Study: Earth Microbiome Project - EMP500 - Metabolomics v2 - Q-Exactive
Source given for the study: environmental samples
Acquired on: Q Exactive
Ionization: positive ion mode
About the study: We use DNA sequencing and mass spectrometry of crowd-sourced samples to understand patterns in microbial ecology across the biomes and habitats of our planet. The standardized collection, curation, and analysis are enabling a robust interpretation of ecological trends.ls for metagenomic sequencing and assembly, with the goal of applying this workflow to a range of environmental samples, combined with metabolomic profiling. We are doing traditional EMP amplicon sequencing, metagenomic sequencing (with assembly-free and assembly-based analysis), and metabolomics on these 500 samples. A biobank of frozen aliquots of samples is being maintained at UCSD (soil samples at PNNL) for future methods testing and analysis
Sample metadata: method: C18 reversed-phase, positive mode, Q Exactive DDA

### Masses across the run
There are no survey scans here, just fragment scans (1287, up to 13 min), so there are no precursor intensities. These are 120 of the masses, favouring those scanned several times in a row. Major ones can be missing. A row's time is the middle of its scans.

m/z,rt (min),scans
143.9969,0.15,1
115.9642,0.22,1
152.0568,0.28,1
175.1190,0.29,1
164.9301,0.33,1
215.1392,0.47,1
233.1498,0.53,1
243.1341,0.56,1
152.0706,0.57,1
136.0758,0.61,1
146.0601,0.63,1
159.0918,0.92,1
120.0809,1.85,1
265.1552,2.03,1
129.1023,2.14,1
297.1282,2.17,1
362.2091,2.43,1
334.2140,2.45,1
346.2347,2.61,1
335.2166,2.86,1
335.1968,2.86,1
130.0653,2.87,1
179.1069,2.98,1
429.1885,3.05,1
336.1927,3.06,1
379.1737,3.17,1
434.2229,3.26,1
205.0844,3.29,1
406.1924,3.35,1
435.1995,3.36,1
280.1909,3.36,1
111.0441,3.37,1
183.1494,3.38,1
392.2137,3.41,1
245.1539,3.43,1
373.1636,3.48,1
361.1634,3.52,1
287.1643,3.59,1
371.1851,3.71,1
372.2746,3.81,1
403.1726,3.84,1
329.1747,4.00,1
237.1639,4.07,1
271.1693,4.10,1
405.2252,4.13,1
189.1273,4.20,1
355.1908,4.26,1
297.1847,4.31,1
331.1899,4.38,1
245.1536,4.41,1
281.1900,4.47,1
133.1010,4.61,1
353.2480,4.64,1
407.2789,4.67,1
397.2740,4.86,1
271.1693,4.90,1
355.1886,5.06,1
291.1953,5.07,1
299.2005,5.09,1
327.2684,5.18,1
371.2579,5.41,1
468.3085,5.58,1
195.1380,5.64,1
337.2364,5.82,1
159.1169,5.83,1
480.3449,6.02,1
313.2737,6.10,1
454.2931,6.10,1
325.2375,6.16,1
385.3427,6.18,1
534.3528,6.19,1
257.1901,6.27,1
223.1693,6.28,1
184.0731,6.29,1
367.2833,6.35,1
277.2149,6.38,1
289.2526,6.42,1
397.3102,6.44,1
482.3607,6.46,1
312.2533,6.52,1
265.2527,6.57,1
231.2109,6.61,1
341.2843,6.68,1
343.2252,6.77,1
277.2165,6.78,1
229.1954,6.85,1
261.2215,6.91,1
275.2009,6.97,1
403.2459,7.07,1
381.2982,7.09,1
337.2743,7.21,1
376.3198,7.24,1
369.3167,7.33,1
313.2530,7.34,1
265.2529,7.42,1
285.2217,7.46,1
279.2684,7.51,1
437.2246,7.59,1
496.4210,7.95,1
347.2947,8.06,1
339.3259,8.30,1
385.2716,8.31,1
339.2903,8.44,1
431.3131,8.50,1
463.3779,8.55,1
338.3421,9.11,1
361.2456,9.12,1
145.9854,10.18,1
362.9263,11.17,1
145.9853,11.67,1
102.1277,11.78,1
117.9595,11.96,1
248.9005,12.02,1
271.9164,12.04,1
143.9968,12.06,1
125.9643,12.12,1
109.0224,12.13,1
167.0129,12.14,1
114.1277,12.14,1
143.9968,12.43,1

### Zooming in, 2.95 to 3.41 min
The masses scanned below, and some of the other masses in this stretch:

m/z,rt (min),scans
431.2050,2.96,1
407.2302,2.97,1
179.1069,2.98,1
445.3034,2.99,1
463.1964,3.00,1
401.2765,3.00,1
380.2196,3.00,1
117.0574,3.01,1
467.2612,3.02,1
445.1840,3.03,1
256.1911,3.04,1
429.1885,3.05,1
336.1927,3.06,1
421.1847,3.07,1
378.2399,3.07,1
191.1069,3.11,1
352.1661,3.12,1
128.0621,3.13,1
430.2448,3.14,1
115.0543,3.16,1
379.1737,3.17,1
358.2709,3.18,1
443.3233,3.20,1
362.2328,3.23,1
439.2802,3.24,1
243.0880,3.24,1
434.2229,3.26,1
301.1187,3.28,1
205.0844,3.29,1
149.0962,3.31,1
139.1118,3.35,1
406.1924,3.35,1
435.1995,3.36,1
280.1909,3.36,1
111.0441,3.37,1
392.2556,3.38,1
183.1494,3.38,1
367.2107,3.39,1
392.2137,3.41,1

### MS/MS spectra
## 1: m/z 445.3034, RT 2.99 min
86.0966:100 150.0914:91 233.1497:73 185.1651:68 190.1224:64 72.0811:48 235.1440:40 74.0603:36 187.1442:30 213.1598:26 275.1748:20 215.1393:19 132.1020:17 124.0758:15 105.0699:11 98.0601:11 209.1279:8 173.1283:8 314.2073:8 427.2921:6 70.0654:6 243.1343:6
Ion C21H41N4O6+, likely [M+H]+ of C21H40N4O6; structure open.
Fragment ions:
- 427.2921 = C21H39N4O5+ (H2O lost)
- 314.2073 = C15H28N3O4+
- 243.1343 = C11H19N2O4+
- 235.1440 = C13H19N2O2+
- 233.1497 = C10H21N2O4+
- 215.1393 = C10H19N2O3+
- 213.1598 = C11H21N2O2+
- 209.1279 = C11H17N2O2+
- 190.1224 = C12H16NO+
- 187.1442 = C9H19N2O2+
- 185.1651 = C10H21N2O+
- 173.1283 = C8H17N2O2+
- 150.0914 = C9H12NO+
- 132.1020 = C6H14NO2+
- 124.0758 = C7H10NO+
- 105.0699 = C8H9+
- 98.0601 = C5H8NO+
- 86.0966 = C5H12N+
- 74.0603 = C3H8NO+
- 72.0811 = C4H10N+
- 70.0654 = C4H8N+

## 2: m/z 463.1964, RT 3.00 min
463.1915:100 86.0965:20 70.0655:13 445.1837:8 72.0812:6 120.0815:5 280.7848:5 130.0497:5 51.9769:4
Low-mass fragments fit 130.0497 C5H8NO3+, 86.0965 C5H12N+, 72.0812 C4H10N+, 70.0655 C4H8N+. Often a marker: 86.0965 (leucine or isoleucine immonium), 70.0655 (proline immonium); isomers are possible.

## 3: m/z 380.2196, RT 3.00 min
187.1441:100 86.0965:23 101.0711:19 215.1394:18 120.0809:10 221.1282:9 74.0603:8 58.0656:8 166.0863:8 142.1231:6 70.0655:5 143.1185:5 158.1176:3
Tentatively Thr-Ile-Phe, CCC(C)C(NC(=O)C(N)C(C)O)C(=O)NC(Cc1ccccc1)C(=O)O or a related isomer (C19H29N3O5, [M+H]+). Class: Polypeptides.
Candidates for C19H29N3O5 [M+H]+, with the chance of each:
- Thr-Ile-Phe, CCC(C)C(NC(=O)C(N)C(C)O)C(=O)NC(Cc1ccccc1)C(=O)O: 39%
- Thr-Leu-Phe, CC(C)CC(NC(=O)C(N)C(C)O)C(=O)NC(Cc1ccccc1)C(=O)O: 7%
- other: 54%
Fragment ions:
- 221.1282 = C12H17N2O2+
- 215.1394 = C10H19N2O3+
- 187.1441 = C9H19N2O2+
- 166.0863 = C9H12NO2+
- 143.1185 = C7H15N2O+
- 142.1231 = C8H16NO+
- 120.0809 = C8H10N+
- 101.0711 = C4H9N2O+
- 86.0965 = C5H12N+
- 74.0603 = C3H8NO+
- 70.0655 = C4H8N+
- 58.0656 = C3H8N+

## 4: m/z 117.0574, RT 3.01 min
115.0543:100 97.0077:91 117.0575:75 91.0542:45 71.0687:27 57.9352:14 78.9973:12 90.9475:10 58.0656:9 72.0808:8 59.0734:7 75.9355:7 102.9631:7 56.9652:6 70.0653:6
Unassigned.

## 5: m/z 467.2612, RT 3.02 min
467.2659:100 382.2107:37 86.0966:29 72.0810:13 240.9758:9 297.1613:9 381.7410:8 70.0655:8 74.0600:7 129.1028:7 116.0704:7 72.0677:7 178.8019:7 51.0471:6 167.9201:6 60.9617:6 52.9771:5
Low-mass fragments fit 129.1028 C6H13N2O+, 116.0704 C5H10NO2+, 86.0966 C5H12N+, 74.0600 C3H8NO+, 72.0810 C4H10N+, 70.0655 C4H8N+. Often a marker: 86.0966 (leucine or isoleucine immonium), 70.0655 (proline immonium); isomers are possible.

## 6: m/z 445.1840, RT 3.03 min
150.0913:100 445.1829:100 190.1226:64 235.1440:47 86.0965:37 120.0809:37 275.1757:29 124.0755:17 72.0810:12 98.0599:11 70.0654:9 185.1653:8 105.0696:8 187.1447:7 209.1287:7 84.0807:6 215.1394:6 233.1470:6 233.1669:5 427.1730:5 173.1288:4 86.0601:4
Low-mass fragments fit 150.0913 C9H12NO+, 124.0755 C7H10NO+, 120.0809 C8H10N+, 105.0696 C8H9+, 98.0599 C5H8NO+, 86.0965 C5H12N+, 84.0807 C5H10N+, 72.0810 C4H10N+, 70.0654 C4H8N+. Often a marker: 120.0809 (phenylalanine immonium), 86.0965 (leucine or isoleucine immonium); isomers are possible.

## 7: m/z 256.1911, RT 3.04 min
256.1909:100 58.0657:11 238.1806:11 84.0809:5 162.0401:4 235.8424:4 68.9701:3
Ion formula C14H26NO3+; adduct and structure open.
Candidates for C14H25NO3 [M+H]+, with the chance of each:
- (2,2,6,6-tetramethylpiperidin-4-yl) 3-oxopentanoate, CCC(=O)CC(=O)OC1CC(C)(C)NC(C)(C)C1: 9%
- CC1CC(O)(C#CC(C)(O)C(C)O)C(C)CN1C: 7%
- (2,2,6,6-tetramethylpiperidin-4-yl) 5-oxopentanoate, CC1(C)CC(OC(=O)CCCC=O)CC(C)(C)N1: 6%
- other: 78%
Fragment ions:
- 256.1909 = precursor
- 238.1806 = C14H24NO2+ (H2O lost)
- 84.0809 = C5H10N+
- 58.0657 = C3H8N+

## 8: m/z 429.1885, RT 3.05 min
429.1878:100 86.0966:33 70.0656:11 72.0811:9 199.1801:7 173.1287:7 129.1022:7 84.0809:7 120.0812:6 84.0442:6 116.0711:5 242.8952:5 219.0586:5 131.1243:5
Candidate ion formulas, none certain: C20H25N6O5+, score 0.36. Low-mass fragments fit 173.1287 C8H17N2O2+, 129.1022 C6H13N2O+, 120.0812 C8H10N+, 116.0711 C5H10NO2+, 86.0966 C5H12N+, 84.0809 C5H10N+, 84.0442 C4H6NO+, 72.0811 C4H10N+, 70.0656 C4H8N+. Often a marker: 120.0812 (phenylalanine immonium), 86.0966 (leucine or isoleucine immonium), 84.0809 (lysine or pipecolate immonium); isomers are possible.

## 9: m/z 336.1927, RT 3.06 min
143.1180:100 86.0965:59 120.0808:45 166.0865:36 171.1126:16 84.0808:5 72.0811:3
Ion C17H26N3O4+, likely [M+H]+ of C17H25N3O4; structure open.
Candidates for C17H25N3O4 [M+H]+, with the chance of each:
- Gly-Leu-Phe, CC(C)CC(NC(=O)CN)C(=O)NC(Cc1ccccc1)C(=O)O: 20%
- Leu-Gly-Phe, CC(C)CC(N)C(=O)NCC(=O)NC(Cc1ccccc1)C(=O)O: 5%
- Val-Ala-Phe, CC(NC(=O)C(N)C(C)C)C(=O)NC(Cc1ccccc1)C(=O)O: 4%
- other: 71%
Fragment ions:
- 171.1126 = C8H15N2O2+
- 166.0865 = C9H12NO2+
- 143.1180 = C7H15N2O+
- 120.0808 = C8H10N+
- 86.0965 = C5H12N+
- 84.0808 = C5H10N+

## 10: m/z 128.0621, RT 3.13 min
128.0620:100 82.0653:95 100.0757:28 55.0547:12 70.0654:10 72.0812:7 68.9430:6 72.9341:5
No confident match or formula.

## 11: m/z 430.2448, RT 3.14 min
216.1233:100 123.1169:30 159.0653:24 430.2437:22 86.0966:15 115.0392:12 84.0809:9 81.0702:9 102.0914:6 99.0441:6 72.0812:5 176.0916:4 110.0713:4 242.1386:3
Likely COC(=O)CCC(=O)OCCN1C(C)(C)CC(OC(=O)CCC(=O)OC)CC1(C)C (C21H35NO8, [M+H]+). Class: Carboxylic acids and derivatives.
Candidates for C21H35NO8 [M+H]+, with the chance of each:
- COC(=O)CCC(=O)OCCN1C(C)(C)CC(OC(=O)CCC(=O)OC)CC1(C)C: 76%
- other: 24%
Fragment ions:
- 430.2437 = precursor
- 216.1233 = C10H18NO4+
- 176.0916 = C7H14NO4+
- 159.0653 = C7H11O4+ from *CCOC(=O)CCC(=O)OC
- 123.1169 = C9H15+
- 115.0392 = C5H7O3+ from *C(=O)CCC(=O)OC
- 102.0914 = C5H12NO+
- 99.0441 = C5H7O2+
- 86.0966 = C5H12N+
- 84.0809 = C5H10N+ tetrahydropyridinium (piperidine type)
- 81.0702 = C6H9+
- 72.0812 = C4H10N+

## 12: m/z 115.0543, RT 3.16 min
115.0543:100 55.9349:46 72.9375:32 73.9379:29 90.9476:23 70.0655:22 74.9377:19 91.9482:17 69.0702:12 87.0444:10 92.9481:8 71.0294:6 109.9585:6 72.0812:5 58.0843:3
Reads as inorganic or metal-containing ion.

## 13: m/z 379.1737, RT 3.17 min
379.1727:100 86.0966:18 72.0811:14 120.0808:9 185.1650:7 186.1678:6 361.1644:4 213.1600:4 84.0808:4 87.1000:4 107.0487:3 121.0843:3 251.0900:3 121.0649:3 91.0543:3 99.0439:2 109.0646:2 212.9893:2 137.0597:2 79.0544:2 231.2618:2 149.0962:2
Low-mass fragments fit 149.0962 C10H13O+, 121.0649 C8H9O+, 120.0808 C8H10N+, 109.0646 C7H9O+, 107.0487 C7H7O+, 99.0439 C5H7O2+, 91.0543 C7H7+, 86.0966 C5H12N+, 84.0808 C5H10N+, 79.0544 C6H7+, 72.0811 C4H10N+. Often a marker: 120.0808 (phenylalanine immonium), 91.0543 (benzyl or tropylium), 86.0966 (leucine or isoleucine immonium); isomers are possible.

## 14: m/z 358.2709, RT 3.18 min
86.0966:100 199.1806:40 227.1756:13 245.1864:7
Ion C18H36N3O4+, likely [M+H]+ of C18H35N3O4; structure open.
Candidates for C18H35N3O4 [M+H]+, with the chance of each:
- Leu-leu-leu, CC(C)CC(N)C(=O)NC(CC(C)C)C(=O)NC(CC(C)C)C(=O)O: 15%
- Ile-Ile-Ile, CCC(C)C(N)C(=O)NC(C(=O)NC(C(=O)O)C(C)CC)C(C)CC: 4%
- other: 81%
Fragment ions:
- 245.1864 = C12H25N2O3+
- 227.1756 = C12H23N2O2+
- 199.1806 = C11H23N2O+
- 86.0966 = C5H12N+

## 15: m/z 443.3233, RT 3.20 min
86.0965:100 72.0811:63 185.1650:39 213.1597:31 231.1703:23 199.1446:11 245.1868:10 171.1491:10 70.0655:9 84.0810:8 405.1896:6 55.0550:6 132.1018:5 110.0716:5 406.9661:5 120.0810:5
Ion C22H43N4O5+, likely [M+H]+ of C22H42N4O5; structure open. Class: Polypeptides.
Fragment ions:
- 245.1868 = C12H25N2O3+
- 231.1703 = C11H23N2O3+
- 213.1597 = C11H21N2O2+
- 199.1446 = C10H19N2O2+
- 185.1650 = C10H21N2O+
- 171.1491 = C9H19N2O+
- 132.1018 = C6H14NO2+
- 120.0810 = C8H10N+
- 110.0716 = C5H8N3+
- 86.0965 = C5H12N+
- 84.0810 = C5H10N+
- 72.0811 = C4H10N+
- 70.0655 = C4H8N+
- 55.0550 = C4H7+

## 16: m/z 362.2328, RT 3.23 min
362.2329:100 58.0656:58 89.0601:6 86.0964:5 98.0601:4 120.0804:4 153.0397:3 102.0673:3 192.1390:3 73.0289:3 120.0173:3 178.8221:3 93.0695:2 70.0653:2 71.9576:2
Ion formula probably C21H32NO4+.
Fragment ions:
- 362.2329 = precursor
- 192.1390 = C12H18NO+
- 120.0804 = C8H10N+
- 98.0601 = C5H8NO+
- 93.0695 = C7H9+
- 86.0964 = C5H12N+
- 73.0289 = C3H5O2+
- 58.0656 = C3H8N+

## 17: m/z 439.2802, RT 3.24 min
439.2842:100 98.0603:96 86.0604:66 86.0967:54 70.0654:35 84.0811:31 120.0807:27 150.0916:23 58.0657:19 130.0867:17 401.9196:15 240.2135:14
Candidate ion formulas, none certain: C23H39N2O6+, score 0.82. Under C23H39N2O6+: assigned product ions: 150.0916 C9H12NO+, 130.0867 C6H12NO2+, 120.0807 C8H10N+, 98.0603 C5H8NO+, 86.0967 C5H12N+, 86.0604 C4H8NO+, 84.0811 C5H10N+, 70.0654 C4H8N+, 58.0657 C3H8N+.

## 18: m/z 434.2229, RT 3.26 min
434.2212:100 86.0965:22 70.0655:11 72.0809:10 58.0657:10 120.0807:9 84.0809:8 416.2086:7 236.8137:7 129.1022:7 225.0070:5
Candidate ion formulas, none certain: C29H28N3O+, score 0.82. If right, neutral C29H27N3O, [M+H]+. Under C29H28N3O+: peaks explained: 129.1022 C6H13N2O+, 120.0807 C8H10N+, 86.0965 C5H12N+, 84.0809 C5H10N+, 72.0809 C4H10N+, 70.0655 C4H8N+, 58.0657 C3H8N+.

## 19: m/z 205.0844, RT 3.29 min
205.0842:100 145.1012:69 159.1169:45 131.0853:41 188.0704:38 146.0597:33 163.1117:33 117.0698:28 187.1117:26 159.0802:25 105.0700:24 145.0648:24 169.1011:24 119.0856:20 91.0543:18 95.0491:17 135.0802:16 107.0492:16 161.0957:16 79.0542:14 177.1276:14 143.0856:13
Low-mass fragments fit 161.0957 C11H13O+, 146.0597 C9H8NO+, 143.0856 C11H11+, 135.0802 C9H11O+, 119.0856 C9H11+, 117.0698 C9H9+, 107.0492 C7H7O+, 105.0700 C8H9+, 95.0491 C6H7O+, 91.0543 C7H7+, 79.0542 C6H7+. Often a marker: 91.0543 (benzyl or tropylium); isomers are possible.

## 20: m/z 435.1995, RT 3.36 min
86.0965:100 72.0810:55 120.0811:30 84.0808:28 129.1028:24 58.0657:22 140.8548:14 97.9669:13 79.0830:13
Ion C18H32N3O7S+, likely [M+H]+ of C18H31N3O7S; structure open. The selected precursor is its M+1 isotope peak.

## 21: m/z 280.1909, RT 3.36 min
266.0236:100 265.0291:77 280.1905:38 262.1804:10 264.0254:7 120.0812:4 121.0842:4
Ion formula C16H26NO3+; adduct and structure open. A better scan would help confirm this. Much of the strong signal is not assigned to this ion.

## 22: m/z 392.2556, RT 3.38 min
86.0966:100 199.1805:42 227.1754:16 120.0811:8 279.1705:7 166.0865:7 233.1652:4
Tentatively Leu-Leu-Phe, CC(C)CC(N)C(=O)NC(CC(C)C)C(=O)NC(Cc1ccccc1)C(=O)O or a related isomer (C21H33N3O4, [M+H]+). Class: Polypeptides.
Candidates for C21H33N3O4 [M+H]+, with the chance of each:
- Leu-Leu-Phe, CC(C)CC(N)C(=O)NC(CC(C)C)C(=O)NC(Cc1ccccc1)C(=O)O: 21%
- Ile-Leu-Phe, CCC(C)C(N)C(=O)NC(CC(C)C)C(=O)NC(Cc1ccccc1)C(=O)O: 5%
- Leu-Ile-Phe, CCC(C)C(NC(=O)C(N)CC(C)C)C(=O)NC(Cc1ccccc1)C(=O)O: 5%
- Ile-Ile-Phe, CCC(C)C(N)C(=O)NC(C(=O)NC(Cc1ccccc1)C(=O)O)C(C)CC: 4%
- other: 65%
Fragment ions:
- 279.1705 = C15H23N2O3+
- 227.1754 = C12H23N2O2+
- 199.1805 = C11H23N2O+
- 166.0865 = C9H12NO2+
- 120.0811 = C8H10N+
- 86.0966 = C5H12N+

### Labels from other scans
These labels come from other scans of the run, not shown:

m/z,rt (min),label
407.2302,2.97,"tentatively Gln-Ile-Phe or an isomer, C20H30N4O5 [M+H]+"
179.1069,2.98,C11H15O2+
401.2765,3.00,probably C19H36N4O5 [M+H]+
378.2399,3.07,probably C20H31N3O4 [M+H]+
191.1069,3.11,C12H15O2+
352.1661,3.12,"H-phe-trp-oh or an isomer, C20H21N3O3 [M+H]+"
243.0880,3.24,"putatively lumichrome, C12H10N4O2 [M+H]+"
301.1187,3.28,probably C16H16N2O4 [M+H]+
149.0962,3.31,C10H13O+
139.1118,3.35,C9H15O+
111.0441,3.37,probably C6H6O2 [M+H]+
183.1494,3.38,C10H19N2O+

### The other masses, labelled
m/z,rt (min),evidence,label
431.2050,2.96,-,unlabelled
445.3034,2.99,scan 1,probably C21H40N4O6 [M+H]+
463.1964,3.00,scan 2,unlabelled
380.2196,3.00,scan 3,"tentatively Thr-Ile-Phe or an isomer, C19H29N3O5 [M+H]+"
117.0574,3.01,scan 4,unlabelled
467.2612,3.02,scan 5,unlabelled
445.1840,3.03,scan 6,unlabelled
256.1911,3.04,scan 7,C14H26NO3+
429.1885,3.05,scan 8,unlabelled
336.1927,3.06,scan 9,probably C17H25N3O4 [M+H]+
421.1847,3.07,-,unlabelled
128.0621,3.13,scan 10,unlabelled
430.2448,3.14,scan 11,"likely COC(=O)CCC(=O)OCCN1C(C)(C)CC(OC(=O)CCC(=O)OC)CC1(C)C, C21H35NO8 [M+H]+, usually a lab contaminant"
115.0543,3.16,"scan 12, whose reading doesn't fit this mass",unlabelled
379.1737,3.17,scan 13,unlabelled
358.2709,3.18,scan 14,probably C18H35N3O4 [M+H]+
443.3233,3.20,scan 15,probably C22H42N4O5 [M+H]+
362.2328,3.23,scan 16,tentatively C21H32NO4+
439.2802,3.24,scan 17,unlabelled
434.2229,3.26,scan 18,unlabelled
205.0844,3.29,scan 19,unlabelled
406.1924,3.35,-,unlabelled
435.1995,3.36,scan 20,perhaps an isotope peak of C18H32N3O7S+
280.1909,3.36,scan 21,probably C16H26NO3+ (the spectrum may be mixed)
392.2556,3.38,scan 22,"tentatively Leu-Leu-Phe or an isomer, C21H33N3O4 [M+H]+"
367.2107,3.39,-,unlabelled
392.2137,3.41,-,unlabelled